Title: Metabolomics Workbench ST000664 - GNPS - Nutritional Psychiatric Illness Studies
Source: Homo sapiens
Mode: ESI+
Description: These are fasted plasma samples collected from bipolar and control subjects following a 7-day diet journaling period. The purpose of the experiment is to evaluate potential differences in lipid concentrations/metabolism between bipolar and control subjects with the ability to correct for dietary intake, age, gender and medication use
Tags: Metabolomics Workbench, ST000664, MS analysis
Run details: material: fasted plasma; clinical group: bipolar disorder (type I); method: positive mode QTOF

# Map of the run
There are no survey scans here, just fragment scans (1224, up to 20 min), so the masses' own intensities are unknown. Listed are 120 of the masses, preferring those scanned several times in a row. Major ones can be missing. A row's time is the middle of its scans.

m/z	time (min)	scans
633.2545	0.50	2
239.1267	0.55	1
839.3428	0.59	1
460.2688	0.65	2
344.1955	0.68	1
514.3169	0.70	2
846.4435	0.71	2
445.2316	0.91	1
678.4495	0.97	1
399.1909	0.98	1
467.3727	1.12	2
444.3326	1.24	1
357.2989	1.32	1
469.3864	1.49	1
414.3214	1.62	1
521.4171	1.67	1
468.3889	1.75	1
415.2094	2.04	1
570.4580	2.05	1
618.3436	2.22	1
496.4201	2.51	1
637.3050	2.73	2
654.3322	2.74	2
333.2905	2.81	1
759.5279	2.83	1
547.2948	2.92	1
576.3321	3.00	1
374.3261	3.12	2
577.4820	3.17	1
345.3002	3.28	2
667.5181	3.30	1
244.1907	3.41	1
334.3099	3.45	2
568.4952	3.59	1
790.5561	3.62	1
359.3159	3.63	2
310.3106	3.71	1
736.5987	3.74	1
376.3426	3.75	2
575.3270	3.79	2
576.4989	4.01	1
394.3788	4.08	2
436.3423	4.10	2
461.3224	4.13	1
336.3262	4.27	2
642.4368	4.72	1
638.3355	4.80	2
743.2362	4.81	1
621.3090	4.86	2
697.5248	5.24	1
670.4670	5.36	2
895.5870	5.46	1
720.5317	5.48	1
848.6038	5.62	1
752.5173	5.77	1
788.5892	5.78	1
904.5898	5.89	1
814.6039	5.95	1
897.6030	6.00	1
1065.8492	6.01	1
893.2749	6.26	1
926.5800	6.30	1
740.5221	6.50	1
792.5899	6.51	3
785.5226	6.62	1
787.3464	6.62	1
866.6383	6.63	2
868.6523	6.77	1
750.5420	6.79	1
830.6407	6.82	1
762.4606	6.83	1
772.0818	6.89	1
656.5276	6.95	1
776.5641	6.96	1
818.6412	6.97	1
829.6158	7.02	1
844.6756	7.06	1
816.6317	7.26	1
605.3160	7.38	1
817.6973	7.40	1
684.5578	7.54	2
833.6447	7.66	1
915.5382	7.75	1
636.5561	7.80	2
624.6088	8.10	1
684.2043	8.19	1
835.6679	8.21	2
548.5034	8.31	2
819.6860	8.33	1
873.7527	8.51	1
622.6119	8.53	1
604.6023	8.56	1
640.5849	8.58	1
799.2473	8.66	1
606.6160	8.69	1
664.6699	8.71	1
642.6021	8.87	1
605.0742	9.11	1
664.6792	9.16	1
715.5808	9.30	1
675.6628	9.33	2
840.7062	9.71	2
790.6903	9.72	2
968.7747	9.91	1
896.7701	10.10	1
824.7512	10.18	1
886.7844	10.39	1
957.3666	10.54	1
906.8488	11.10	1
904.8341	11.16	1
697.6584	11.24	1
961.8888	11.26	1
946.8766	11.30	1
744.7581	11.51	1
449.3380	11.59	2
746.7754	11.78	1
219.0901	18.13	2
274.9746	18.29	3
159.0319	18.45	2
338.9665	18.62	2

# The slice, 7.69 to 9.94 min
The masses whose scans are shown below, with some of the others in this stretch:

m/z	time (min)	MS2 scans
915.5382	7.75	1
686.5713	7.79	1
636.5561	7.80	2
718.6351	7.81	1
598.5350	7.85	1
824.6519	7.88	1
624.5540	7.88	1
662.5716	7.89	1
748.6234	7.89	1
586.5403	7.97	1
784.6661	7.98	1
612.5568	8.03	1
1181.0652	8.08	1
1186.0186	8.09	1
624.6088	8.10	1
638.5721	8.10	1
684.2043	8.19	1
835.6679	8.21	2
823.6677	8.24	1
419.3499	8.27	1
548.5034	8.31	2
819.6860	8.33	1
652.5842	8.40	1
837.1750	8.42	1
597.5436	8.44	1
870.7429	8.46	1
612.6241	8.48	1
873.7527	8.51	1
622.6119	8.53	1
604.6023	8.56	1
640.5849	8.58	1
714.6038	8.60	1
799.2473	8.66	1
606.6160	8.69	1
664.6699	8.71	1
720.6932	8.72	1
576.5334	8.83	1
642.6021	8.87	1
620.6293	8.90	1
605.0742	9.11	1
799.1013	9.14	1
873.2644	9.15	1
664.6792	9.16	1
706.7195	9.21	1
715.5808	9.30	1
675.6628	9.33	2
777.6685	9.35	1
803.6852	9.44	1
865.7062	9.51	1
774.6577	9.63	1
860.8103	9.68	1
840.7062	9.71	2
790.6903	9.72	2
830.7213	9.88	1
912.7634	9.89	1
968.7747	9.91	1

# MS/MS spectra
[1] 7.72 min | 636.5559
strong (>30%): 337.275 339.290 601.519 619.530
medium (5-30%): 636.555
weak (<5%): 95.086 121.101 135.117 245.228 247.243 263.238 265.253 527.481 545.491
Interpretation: [M+NH4]+ of DG 18:1_18:2, C39H70O5 (rule-based lipid annotation).
Assigned peaks:
  m/z 263.238 C18H31O+
  m/z 337.275 C21H37O3+
  m/z 339.290 C21H39O3+
  m/z 601.519 C39H69O4+ (H2O + NH3 lost)
  m/z 619.530 C39H71O5+ (NH3 lost)
  m/z 636.555 C39H74NO5+ (precursor)

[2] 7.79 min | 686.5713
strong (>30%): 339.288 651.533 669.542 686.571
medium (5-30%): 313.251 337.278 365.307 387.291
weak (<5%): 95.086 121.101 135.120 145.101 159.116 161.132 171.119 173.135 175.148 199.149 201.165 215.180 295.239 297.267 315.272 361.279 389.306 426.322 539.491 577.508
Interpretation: diacylglycerol; DG 18:1_22:5; C43H72O5; [M+NH4]+.
Assigned peaks:
  m/z 337.278 C24H35N+•
  m/z 339.288 C21H39O3+
  m/z 365.307 C23H41O3+
  m/z 387.291 C25H39O3+
  m/z 389.306 C25H41O3+
  m/z 651.533 C43H71O4+ (H2O + NH3 lost)
  m/z 686.571 C43H76NO5+ (precursor)

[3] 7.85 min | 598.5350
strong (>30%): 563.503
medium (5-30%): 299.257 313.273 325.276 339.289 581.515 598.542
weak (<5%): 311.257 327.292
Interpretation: C36H72NO5+; most likely C36H68O5 as [M+NH4]+. No structure assigned. Likely class: Glycerolipids.
Assigned peaks:
  m/z 299.257 C18H35O3+
  m/z 313.273 C19H37O3+
  m/z 325.276 C20H37O3+
  m/z 339.289 C21H39O3+
  m/z 563.503 C36H67O4+ (H2O + NH3 lost)
  m/z 581.515 C36H69O5+ (NH3 lost)
  m/z 598.542 C36H72NO5+ (precursor)

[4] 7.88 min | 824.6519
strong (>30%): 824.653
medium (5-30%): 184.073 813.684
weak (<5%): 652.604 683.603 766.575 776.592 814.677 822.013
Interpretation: [M+H]+ of PC O-40:4, C48H90NO7P (rule-based lipid annotation).
Assigned peaks:
  m/z 184.073 C5H15NO4P+
  m/z 652.604 C44H78NO2+
  m/z 766.575 C44H81NO7P+ (C4H10 lost)
  m/z 824.653 C48H91NO7P+ (precursor)

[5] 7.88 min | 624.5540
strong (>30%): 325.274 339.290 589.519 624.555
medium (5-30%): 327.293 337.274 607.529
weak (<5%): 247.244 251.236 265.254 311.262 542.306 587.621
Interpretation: DG 17:1_18:1, C38H70O5, [M+NH4]+; diacylglycerol by its class-specific fragments.
Assigned peaks:
  m/z 325.274 C20H37O3+
  m/z 327.293 C23H37N+•
  m/z 337.274 C21H37O3+
  m/z 339.290 C21H39O3+
  m/z 589.519 C38H69O4+ (H2O + NH3 lost)
  m/z 607.529 C38H71O5+ (NH3 lost)
  m/z 624.555 C38H74NO5+ (precursor)

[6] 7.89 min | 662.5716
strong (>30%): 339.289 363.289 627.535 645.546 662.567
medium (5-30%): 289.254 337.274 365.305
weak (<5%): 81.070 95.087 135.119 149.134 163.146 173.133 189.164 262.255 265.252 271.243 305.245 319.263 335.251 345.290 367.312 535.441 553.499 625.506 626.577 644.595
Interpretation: Lipid: DG 38:4 (C41H72O5, [M+NH4]+).
Assigned peaks:
  m/z 271.243 C20H31+
  m/z 289.254 C20H33O+
  m/z 337.274 C21H37O3+
  m/z 339.289 C21H39O3+
  m/z 363.289 C23H39O3+
  m/z 365.305 C23H41O3+
  m/z 627.535 C41H71O4+ (H2O + NH3 lost)
  m/z 645.546 C41H73O5+ (NH3 lost)
  m/z 662.567 C41H76NO5+ (precursor)

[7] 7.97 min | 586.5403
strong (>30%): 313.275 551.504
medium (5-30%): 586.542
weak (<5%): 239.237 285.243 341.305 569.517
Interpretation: DG 16:0_16:0, C35H68O5, [M+NH4]+; diacylglycerol by its class-specific fragments.
Assigned peaks:
  m/z 313.275 C19H37O3+
  m/z 551.504 C35H67O4+ (H2O + NH3 lost)
  m/z 586.542 C35H72NO5+ (precursor)

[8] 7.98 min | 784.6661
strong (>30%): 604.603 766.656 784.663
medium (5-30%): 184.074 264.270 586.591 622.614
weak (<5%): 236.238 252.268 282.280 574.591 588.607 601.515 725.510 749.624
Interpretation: C46H90NO8+; most likely C46H89NO8 as [M+H]+. No structure assigned.
Assigned peaks:
  m/z 264.270 C18H34N+
  m/z 586.591 C40H76NO+ (C6H14O7 lost)
  m/z 604.603 C40H78NO2+ (C6H12O6 lost)
  m/z 622.614 C40H80NO3+ (C6H10O5 lost)
  m/z 766.656 C46H88NO7+ (H2O lost)
  m/z 784.663 C46H90NO8+ (precursor)

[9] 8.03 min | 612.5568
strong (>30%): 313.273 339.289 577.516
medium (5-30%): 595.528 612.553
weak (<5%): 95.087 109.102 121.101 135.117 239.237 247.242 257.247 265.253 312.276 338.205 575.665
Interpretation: Lipid: DG 16:0_18:1 (C37H70O5, [M+NH4]+).
Assigned peaks:
  m/z 265.253 C18H33O+
  m/z 313.273 C19H37O3+
  m/z 339.289 C21H39O3+
  m/z 595.528 C37H71O5+ (NH3 lost)
  m/z 612.553 C37H74NO5+ (precursor)

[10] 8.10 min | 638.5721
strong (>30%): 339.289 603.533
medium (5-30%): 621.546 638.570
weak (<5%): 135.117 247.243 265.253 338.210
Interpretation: [M+NH4]+ of DG 18:1_18:1, C39H72O5 (rule-based lipid annotation).
Assigned peaks:
  m/z 339.289 C21H39O3+
  m/z 603.533 C39H71O4+ (H2O + NH3 lost)
  m/z 621.546 C39H73O5+ (NH3 lost)
  m/z 638.570 C39H76NO5+ (precursor)

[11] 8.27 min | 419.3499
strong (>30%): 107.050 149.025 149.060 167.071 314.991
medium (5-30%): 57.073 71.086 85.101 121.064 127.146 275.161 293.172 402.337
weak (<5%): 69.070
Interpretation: The ion is C27H47O3+. Likely class: Fatty Acyls. May be an in-source fragment.
Assigned peaks:
  m/z 71.086 C5H11+
  m/z 85.101 C6H13+
  m/z 107.050 C7H7O+
  m/z 121.064 C8H9O+
  m/z 149.060 C9H9O2+
  m/z 167.071 C9H11O3+

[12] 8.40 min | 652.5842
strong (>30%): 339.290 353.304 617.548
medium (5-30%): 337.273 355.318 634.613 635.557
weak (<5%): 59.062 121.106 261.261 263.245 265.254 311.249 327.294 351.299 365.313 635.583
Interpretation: DG 18:1_19:1, C40H74O5, [M+NH4]+; diacylglycerol by its class-specific fragments.
Assigned peaks:
  m/z 337.273 C21H37O3+
  m/z 339.290 C21H39O3+
  m/z 353.304 C22H41O3+
  m/z 617.548 C40H73O4+ (H2O + NH3 lost)

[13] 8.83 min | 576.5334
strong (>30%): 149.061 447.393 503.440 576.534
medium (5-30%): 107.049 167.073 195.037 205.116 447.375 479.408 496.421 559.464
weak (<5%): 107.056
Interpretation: The ion is C37H70NO3+. This scan alone may not settle the call.

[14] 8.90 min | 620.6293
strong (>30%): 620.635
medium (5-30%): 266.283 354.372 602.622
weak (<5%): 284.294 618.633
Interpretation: The ion is C41H82NO2+. Likely class: Sphingolipids.
Candidates for C41H81NO2 [M+H]+, with the chance of each:
  CCCCCCCCCCCCCC=CC(O)C(C)NC(=O)CCCCCCCCCCCCCCCCCCCCCC (in silico) (21%)
  something else (79%)
Assigned peaks:
  m/z 284.294 C18H38NO+
  m/z 354.372 C23H48NO+
  m/z 602.622 C41H80NO+ (H2O lost)

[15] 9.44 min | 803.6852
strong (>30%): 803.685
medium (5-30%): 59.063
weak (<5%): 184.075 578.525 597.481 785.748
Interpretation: The ion is C49H91N2O6+. Another ion of the same compound would help confirm this.

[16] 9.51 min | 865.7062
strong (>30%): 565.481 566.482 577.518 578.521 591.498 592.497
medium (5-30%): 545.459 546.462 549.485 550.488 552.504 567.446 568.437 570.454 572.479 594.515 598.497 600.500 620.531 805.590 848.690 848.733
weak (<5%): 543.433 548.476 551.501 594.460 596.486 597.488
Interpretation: Tentative composition C55H94NO6+. The selected precursor is its M+1 isotope peak.

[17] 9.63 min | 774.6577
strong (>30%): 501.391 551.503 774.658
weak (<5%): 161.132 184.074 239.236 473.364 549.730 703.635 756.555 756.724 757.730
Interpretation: C48H88NO6+; most likely C48H84O6 as [M+NH4]+. No structure assigned. Likely class: Glycerolipids.
Assigned peaks:
  m/z 161.132 C12H17+
  m/z 551.503 C35H67O4+
  m/z 774.658 C48H88NO6+ (precursor)

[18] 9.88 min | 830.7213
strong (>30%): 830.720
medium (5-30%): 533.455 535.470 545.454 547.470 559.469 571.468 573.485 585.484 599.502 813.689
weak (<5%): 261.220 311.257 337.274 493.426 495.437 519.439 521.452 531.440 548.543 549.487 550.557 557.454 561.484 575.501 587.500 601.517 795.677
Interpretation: The ion is C52H96NO6+. This scan alone may not settle the call.

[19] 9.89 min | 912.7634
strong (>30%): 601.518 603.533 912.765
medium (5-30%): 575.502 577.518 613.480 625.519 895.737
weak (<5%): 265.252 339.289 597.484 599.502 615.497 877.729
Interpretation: Tentative composition C57H102NO7+.
Assigned peaks:
  m/z 575.502 C37H67O4+
  m/z 577.518 C37H69O4+
  m/z 599.502 C39H67O4+
  m/z 601.518 C39H69O4+
  m/z 603.533 C39H71O4+
  m/z 625.519 C41H69O4+
  m/z 895.737 C57H99O7+ (NH3 lost)
  m/z 912.765 C57H102NO7+ (precursor)

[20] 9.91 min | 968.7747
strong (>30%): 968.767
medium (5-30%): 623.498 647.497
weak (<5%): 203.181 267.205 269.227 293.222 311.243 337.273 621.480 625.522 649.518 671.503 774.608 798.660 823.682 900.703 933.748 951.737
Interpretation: The ion is C63H102NO6+.

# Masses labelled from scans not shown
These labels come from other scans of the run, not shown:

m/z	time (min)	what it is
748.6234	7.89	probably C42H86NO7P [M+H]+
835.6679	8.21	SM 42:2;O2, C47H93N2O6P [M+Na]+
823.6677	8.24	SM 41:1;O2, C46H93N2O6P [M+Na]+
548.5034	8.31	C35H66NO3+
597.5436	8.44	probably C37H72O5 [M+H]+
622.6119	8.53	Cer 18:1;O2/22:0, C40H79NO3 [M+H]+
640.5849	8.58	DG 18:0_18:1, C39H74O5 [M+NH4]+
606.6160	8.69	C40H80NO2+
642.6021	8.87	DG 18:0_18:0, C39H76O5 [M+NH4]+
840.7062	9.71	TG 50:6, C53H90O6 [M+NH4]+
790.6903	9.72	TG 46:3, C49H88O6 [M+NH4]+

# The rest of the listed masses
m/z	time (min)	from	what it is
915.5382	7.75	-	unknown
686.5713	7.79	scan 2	DG 18:1_22:5, C43H72O5 [M+NH4]+
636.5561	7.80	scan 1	DG 18:1_18:2, C39H70O5 [M+NH4]+
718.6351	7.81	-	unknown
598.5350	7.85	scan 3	probably C36H68O5 [M+NH4]+
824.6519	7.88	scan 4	PC O-40:4, C48H90NO7P [M+H]+
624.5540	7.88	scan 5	DG 17:1_18:1, C38H70O5 [M+NH4]+
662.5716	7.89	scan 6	DG 38:4, C41H72O5 [M+NH4]+
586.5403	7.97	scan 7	DG 16:0_16:0, C35H68O5 [M+NH4]+
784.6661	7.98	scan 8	probably C46H89NO8 [M+H]+
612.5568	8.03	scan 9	DG 16:0_18:1, C37H70O5 [M+NH4]+
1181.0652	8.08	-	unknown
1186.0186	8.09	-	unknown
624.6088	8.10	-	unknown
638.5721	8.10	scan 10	DG 18:1_18:1, C39H72O5 [M+NH4]+
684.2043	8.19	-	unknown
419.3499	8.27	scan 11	C27H47O3+
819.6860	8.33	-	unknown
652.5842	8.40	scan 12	DG 18:1_19:1, C40H74O5 [M+NH4]+
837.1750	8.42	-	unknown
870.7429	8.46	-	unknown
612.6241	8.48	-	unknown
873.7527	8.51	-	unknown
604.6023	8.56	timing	probably [M+H-H2O]+ of the molecule that gives 622.6119 (Cer 18:1;O2/22:0)
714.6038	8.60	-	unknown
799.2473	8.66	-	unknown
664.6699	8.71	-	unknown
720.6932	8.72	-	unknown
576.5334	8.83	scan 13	probably C37H70NO3+
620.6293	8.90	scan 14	C41H82NO2+
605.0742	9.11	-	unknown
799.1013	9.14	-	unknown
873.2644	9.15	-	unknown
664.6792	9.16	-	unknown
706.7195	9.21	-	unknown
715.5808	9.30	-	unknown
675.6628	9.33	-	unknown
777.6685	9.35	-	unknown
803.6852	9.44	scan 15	probably C49H91N2O6+
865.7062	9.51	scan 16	perhaps an isotope peak of C55H94NO6+
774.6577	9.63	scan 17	probably C48H84O6 [M+NH4]+
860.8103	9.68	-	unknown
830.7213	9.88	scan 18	probably C52H96NO6+
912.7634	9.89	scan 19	tentatively C57H102NO7+
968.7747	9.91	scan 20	probably C63H102NO6+

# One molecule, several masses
- At 8.53 min, 2 masses probably come from one molecule, Cer 18:1;O2/22:0 (C40H79NO3): 622.6119 [M+H]+ and 604.6023 [M+H-H2O]+.